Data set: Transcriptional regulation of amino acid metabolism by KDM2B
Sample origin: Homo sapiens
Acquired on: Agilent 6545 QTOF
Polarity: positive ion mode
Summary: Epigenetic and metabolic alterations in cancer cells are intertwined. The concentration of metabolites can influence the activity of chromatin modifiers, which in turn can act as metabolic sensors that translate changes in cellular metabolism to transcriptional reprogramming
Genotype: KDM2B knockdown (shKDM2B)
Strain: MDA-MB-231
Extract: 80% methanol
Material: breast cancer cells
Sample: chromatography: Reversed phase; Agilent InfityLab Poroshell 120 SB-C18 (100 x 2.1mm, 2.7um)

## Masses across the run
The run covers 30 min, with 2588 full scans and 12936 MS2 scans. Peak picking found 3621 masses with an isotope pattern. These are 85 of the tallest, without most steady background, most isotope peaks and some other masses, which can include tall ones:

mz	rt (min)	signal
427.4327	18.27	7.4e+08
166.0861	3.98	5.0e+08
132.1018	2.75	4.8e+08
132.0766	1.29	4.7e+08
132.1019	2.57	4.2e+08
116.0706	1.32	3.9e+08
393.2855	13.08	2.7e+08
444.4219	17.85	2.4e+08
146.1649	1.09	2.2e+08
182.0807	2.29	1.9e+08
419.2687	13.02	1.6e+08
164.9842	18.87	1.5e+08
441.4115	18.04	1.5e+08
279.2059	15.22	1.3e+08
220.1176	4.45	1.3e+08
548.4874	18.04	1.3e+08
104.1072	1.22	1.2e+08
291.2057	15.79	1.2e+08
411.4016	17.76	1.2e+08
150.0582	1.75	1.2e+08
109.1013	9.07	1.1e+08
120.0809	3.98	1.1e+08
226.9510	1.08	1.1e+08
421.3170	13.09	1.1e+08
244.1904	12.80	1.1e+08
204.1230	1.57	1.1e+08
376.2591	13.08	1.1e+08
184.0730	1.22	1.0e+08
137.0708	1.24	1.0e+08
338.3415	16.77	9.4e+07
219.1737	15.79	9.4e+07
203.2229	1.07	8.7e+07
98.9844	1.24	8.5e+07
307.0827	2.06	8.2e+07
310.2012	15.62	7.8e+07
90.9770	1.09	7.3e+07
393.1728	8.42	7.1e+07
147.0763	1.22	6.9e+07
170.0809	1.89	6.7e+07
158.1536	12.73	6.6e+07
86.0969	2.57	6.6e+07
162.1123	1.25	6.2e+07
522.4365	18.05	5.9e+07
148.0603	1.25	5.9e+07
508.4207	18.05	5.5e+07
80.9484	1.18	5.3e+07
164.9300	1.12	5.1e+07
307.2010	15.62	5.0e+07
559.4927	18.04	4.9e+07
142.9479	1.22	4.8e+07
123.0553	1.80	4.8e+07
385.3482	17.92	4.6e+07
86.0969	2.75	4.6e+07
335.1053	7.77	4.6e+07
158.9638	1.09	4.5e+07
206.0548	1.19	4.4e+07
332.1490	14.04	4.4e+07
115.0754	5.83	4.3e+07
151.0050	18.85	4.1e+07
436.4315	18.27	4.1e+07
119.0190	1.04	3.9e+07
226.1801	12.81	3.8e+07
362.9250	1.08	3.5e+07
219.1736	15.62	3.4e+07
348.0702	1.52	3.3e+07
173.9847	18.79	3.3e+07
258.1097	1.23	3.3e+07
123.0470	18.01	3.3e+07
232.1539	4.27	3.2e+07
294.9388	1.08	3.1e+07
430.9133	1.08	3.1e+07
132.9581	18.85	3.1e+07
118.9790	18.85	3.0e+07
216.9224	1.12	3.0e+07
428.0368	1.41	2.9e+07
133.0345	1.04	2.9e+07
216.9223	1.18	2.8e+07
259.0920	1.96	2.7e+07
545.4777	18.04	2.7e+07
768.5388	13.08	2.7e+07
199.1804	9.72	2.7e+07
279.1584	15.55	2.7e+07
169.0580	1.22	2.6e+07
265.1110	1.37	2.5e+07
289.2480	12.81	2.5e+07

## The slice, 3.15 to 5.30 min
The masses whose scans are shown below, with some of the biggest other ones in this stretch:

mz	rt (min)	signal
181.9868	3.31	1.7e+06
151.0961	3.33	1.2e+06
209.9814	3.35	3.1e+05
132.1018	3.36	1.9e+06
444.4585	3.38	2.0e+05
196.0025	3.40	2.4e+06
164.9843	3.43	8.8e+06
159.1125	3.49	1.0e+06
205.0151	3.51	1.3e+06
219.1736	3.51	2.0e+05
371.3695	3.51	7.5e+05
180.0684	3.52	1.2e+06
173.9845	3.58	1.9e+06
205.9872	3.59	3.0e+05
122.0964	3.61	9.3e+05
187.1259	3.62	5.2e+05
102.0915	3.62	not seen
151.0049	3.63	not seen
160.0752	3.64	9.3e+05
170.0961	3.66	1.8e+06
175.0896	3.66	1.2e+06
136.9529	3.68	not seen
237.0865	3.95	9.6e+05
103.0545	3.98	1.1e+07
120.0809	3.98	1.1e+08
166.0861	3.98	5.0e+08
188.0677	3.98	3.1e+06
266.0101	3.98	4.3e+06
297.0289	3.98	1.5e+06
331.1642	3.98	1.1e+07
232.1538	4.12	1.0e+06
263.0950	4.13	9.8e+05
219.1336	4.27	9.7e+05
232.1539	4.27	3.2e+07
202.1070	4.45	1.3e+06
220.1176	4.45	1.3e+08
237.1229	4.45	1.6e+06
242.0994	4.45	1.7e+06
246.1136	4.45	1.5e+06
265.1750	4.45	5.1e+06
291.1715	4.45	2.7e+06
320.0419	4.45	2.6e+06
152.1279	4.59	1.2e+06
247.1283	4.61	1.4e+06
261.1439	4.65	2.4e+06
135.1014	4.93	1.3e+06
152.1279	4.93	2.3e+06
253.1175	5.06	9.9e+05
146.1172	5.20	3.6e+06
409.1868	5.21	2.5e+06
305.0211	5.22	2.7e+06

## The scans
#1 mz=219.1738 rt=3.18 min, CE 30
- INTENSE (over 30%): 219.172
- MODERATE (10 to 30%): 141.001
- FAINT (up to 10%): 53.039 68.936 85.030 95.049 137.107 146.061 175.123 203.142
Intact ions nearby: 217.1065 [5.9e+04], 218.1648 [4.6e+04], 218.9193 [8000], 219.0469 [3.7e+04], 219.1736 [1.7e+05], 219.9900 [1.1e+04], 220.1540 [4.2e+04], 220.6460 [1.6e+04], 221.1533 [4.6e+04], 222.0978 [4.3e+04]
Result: By mass alone: 95.049 C6H7O+, 53.039 C4H5+.

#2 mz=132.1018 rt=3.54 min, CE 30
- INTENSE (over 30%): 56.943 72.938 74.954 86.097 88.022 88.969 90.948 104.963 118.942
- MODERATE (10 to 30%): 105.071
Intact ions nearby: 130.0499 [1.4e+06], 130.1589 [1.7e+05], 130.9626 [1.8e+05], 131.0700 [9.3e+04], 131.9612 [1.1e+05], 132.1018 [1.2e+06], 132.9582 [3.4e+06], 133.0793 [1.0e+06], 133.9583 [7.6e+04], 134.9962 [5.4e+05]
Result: Precursor loses CH2O2 to 86.097. Composition C6H14NO2+; not identified further. Some main peaks are unassigned, so the spectrum may be mixed.

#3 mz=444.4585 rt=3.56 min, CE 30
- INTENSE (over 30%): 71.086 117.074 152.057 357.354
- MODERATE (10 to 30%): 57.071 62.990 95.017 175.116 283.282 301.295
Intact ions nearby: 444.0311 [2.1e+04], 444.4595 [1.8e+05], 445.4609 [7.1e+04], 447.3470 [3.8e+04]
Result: By mass alone: 71.086 C5H11+.

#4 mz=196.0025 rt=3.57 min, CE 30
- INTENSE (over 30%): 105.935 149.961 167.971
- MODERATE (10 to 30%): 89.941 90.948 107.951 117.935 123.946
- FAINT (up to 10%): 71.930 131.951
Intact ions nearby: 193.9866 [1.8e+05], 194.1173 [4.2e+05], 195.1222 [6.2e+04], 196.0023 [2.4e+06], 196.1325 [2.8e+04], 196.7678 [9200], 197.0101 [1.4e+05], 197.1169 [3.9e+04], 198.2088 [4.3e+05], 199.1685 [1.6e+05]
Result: Likely inorganic or metal-containing ion. Confidence 0.80.

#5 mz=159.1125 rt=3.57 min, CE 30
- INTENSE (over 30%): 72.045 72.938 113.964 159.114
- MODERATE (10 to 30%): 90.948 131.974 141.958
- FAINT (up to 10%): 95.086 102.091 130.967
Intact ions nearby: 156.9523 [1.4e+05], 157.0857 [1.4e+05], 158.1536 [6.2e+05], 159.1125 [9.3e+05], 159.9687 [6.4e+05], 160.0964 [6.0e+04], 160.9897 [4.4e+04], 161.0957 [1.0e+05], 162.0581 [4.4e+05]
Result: Assigned product ions: 102.091 C5H12NO+, 72.045 C3H6NO+. Ion C7H15N2O2+, likely [M+H]+ of C7H14N2O2; structure open.

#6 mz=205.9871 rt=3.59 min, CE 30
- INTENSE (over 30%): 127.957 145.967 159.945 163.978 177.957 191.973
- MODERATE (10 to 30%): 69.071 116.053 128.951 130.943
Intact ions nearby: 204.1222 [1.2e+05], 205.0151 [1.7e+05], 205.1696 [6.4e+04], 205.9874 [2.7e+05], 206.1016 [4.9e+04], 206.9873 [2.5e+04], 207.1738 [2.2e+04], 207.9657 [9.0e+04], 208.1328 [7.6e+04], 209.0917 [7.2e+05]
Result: Likely inorganic or metal-containing ion. Confidence 0.80.

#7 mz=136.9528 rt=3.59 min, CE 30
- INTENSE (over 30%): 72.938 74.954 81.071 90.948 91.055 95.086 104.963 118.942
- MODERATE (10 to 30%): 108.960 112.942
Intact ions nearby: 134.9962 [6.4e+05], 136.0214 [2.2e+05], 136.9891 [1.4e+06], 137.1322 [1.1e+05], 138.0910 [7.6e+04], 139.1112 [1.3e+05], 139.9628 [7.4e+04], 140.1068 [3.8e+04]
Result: Likely inorganic or metal-containing ion. Confidence 0.80.

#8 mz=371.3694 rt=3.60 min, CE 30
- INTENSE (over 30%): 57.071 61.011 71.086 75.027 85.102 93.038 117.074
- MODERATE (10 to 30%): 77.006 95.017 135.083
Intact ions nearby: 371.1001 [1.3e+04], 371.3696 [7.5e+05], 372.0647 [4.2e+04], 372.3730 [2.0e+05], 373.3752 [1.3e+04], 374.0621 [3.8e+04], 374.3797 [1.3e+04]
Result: By mass alone: 85.102 C6H13+, 71.086 C5H11+.

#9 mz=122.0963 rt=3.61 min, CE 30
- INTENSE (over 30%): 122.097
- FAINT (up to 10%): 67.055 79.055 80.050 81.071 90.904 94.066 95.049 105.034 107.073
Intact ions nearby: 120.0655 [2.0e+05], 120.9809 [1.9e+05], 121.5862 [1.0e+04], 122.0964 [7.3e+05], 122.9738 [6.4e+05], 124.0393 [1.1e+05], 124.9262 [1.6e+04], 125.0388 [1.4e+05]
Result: Precursor loses C2H4 to 94.066, C3H6 to 80.050. Composition C8H12N+; not identified further.

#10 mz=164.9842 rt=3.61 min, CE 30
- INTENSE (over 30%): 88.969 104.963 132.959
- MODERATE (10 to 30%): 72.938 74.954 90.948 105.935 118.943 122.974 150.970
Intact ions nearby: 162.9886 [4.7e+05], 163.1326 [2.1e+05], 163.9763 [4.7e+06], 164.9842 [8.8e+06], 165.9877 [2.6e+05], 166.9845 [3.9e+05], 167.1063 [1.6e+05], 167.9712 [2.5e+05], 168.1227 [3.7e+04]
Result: Likely inorganic or metal-containing ion. Confidence 0.80.

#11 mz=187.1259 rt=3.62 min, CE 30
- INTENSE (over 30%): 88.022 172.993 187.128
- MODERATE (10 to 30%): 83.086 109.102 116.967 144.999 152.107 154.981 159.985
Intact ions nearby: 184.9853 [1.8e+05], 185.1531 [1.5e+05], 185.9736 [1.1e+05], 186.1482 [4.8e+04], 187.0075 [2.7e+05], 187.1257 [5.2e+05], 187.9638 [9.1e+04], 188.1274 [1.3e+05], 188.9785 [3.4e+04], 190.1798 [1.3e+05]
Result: Fragments: 109.102 C8H13+, 88.022 C3H6NS+, 83.086 C6H11+. Ion C9H19N2S+, likely [M+H]+ of C9H18N2S; structure open.

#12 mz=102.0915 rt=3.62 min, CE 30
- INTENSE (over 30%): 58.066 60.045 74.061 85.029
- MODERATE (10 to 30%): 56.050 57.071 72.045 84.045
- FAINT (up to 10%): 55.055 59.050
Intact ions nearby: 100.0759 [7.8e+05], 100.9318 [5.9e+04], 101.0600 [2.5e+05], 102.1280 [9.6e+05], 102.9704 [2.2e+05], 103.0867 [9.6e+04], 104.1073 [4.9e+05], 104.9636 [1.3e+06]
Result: Precursor loses C2H4 to 74.061, C3H6 to 60.045, CH3NO to 57.071, C2H6O to 56.050. Assigned product ions: 74.061 C3H8NO+, 60.045 C2H6NO+, 58.066 C3H8N+. Tentative composition C5H12NO+. Confidence 0.87.

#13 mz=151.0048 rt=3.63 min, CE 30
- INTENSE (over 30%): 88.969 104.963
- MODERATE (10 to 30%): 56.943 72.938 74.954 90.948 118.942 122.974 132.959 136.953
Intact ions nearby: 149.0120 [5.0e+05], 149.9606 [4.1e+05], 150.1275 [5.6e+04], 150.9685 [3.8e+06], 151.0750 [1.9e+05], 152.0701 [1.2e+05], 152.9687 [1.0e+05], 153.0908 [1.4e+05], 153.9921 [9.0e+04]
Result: Likely inorganic or metal-containing ion. Confidence 0.80.

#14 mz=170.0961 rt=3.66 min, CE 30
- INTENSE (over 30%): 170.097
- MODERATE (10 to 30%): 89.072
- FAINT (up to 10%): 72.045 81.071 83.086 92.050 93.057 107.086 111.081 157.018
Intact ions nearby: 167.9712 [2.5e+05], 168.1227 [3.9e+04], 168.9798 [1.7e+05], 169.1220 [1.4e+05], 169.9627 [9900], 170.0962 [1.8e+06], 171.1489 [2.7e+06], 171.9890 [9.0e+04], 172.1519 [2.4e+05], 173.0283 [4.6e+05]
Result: Precursor loses C6H6 to 92.050. Fragments: 92.050 C6H6N+, 81.071 C6H9+. Composition C12H12N+; not identified further.

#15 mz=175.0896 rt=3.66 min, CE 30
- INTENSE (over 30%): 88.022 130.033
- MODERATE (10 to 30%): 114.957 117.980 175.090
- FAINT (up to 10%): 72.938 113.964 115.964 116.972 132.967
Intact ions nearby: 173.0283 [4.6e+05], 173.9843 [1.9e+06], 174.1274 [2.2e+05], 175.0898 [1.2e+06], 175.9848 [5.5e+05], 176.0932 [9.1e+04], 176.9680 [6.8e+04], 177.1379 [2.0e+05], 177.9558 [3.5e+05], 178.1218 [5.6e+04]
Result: Precursor loses C2H7N to 130.033. Assigned ions: 130.033 C5H8NOS+, 88.022 C3H6NS+. Ion C7H15N2OS+, likely [M+H]+ of C7H14N2OS; structure open. Confidence 0.88.
Ranked candidates for C7H14N2OS [M+H]+: N,N-dimethylmorpholine-4-carbothioamide, CN(C)C(=S)N1CCOCC1 36%; none of these 64%

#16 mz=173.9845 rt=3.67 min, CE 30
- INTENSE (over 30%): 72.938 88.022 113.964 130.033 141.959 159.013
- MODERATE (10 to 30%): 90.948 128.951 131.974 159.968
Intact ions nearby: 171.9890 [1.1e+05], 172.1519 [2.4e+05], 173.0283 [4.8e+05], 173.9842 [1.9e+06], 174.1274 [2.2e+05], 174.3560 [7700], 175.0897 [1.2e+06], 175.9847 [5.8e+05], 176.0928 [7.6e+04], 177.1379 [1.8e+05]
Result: Likely inorganic or metal-containing ion. Confidence 0.80.

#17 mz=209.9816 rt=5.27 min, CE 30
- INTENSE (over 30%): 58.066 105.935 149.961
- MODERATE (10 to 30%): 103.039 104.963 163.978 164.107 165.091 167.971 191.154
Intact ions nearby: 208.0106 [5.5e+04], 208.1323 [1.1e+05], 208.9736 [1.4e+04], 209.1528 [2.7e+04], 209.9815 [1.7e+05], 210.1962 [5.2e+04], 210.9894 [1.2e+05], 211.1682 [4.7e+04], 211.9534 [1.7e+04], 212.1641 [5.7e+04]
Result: Likely inorganic or metal-containing ion. A better scan would help confirm this. Confidence 0.78.

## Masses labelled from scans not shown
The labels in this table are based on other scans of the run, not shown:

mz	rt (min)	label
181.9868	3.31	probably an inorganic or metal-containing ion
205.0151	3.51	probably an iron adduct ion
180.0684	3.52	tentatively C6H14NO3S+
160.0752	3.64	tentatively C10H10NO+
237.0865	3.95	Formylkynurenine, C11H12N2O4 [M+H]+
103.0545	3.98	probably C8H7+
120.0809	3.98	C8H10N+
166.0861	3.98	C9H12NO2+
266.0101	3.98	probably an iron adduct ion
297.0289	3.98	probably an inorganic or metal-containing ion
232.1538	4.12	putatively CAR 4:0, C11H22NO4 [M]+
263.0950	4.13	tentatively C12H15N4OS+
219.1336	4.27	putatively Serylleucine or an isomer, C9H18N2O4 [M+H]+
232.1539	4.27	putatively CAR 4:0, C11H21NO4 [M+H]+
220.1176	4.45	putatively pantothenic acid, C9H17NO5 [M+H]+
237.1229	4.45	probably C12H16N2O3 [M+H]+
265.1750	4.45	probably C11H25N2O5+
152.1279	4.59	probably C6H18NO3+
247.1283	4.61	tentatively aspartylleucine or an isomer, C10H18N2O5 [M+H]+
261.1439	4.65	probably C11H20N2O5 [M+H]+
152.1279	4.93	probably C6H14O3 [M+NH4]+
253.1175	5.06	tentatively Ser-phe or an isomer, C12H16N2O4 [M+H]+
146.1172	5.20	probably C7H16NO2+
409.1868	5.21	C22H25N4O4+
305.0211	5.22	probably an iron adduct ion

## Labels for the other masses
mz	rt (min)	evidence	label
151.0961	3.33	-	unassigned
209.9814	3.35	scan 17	probably an inorganic or metal-containing ion
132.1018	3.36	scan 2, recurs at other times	probably C6H14NO2+ (the spectrum may be mixed) (perhaps background, or a peak's tail)
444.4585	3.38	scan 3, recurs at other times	unassigned (perhaps background, or a peak's tail)
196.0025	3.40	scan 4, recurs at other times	probably an inorganic or metal-containing ion (perhaps background, or a peak's tail)
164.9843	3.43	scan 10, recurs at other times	probably an inorganic or metal-containing ion (perhaps background, or a peak's tail)
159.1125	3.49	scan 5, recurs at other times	probably C7H14N2O2 [M+H]+ (perhaps background, or a peak's tail)
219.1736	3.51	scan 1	unassigned
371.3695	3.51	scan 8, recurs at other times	unassigned (perhaps background, or a peak's tail)
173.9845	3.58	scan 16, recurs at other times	probably an inorganic or metal-containing ion (perhaps background, or a peak's tail)
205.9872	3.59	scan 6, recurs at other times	probably an inorganic or metal-containing ion (perhaps background, or a peak's tail)
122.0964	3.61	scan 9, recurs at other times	probably C8H12N+ (perhaps background, or a peak's tail)
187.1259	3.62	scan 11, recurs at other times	probably C9H18N2S [M+H]+ (perhaps background, or a peak's tail)
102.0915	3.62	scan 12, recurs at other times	tentatively C5H12NO+ (not in the survey scan, so doubtful) (perhaps background, or a peak's tail)
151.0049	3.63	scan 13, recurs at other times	probably an inorganic or metal-containing ion (not in the survey scan, so doubtful) (perhaps background, or a peak's tail)
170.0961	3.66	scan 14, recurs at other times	probably C12H12N+ (perhaps background, or a peak's tail)
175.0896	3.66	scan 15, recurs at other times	probably C7H14N2OS [M+H]+ (perhaps background, or a peak's tail)
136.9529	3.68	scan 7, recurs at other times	probably an inorganic or metal-containing ion (not in the survey scan, so doubtful) (perhaps background, or a peak's tail)
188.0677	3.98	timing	probably [M+Na]+ of the molecule that gives 166.0861 (C9H11NO2)
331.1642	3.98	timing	probably [2M+H]+ of the molecule that gives 166.0861 (C9H11NO2)
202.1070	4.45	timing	probably [M+H-H2O]+ of the molecule that gives 220.1176 (putatively pantothenic acid)
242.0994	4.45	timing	probably [M+Na]+ of the molecule that gives 220.1176 (putatively pantothenic acid)
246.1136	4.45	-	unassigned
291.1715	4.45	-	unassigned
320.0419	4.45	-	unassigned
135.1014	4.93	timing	probably [M+H]+ of the molecule that gives 152.1279 (C6H14O3)

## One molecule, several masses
- At 3.98 min, 3 masses probably come from one molecule, C9H11NO2: 166.0861 [M+H]+, 188.0677 [M+Na]+ and 331.1642 [2M+H]+.
- At 4.45 min, 3 masses probably come from one molecule, putatively pantothenic acid (C9H17NO5): 220.1176 [M+H]+, 242.0994 [M+Na]+ and 202.1070 [M+H-H2O]+.
- At 4.93 min, 2 masses probably come from one molecule, C6H14O3: 152.1279 [M+NH4]+ and 135.1014 [M+H]+.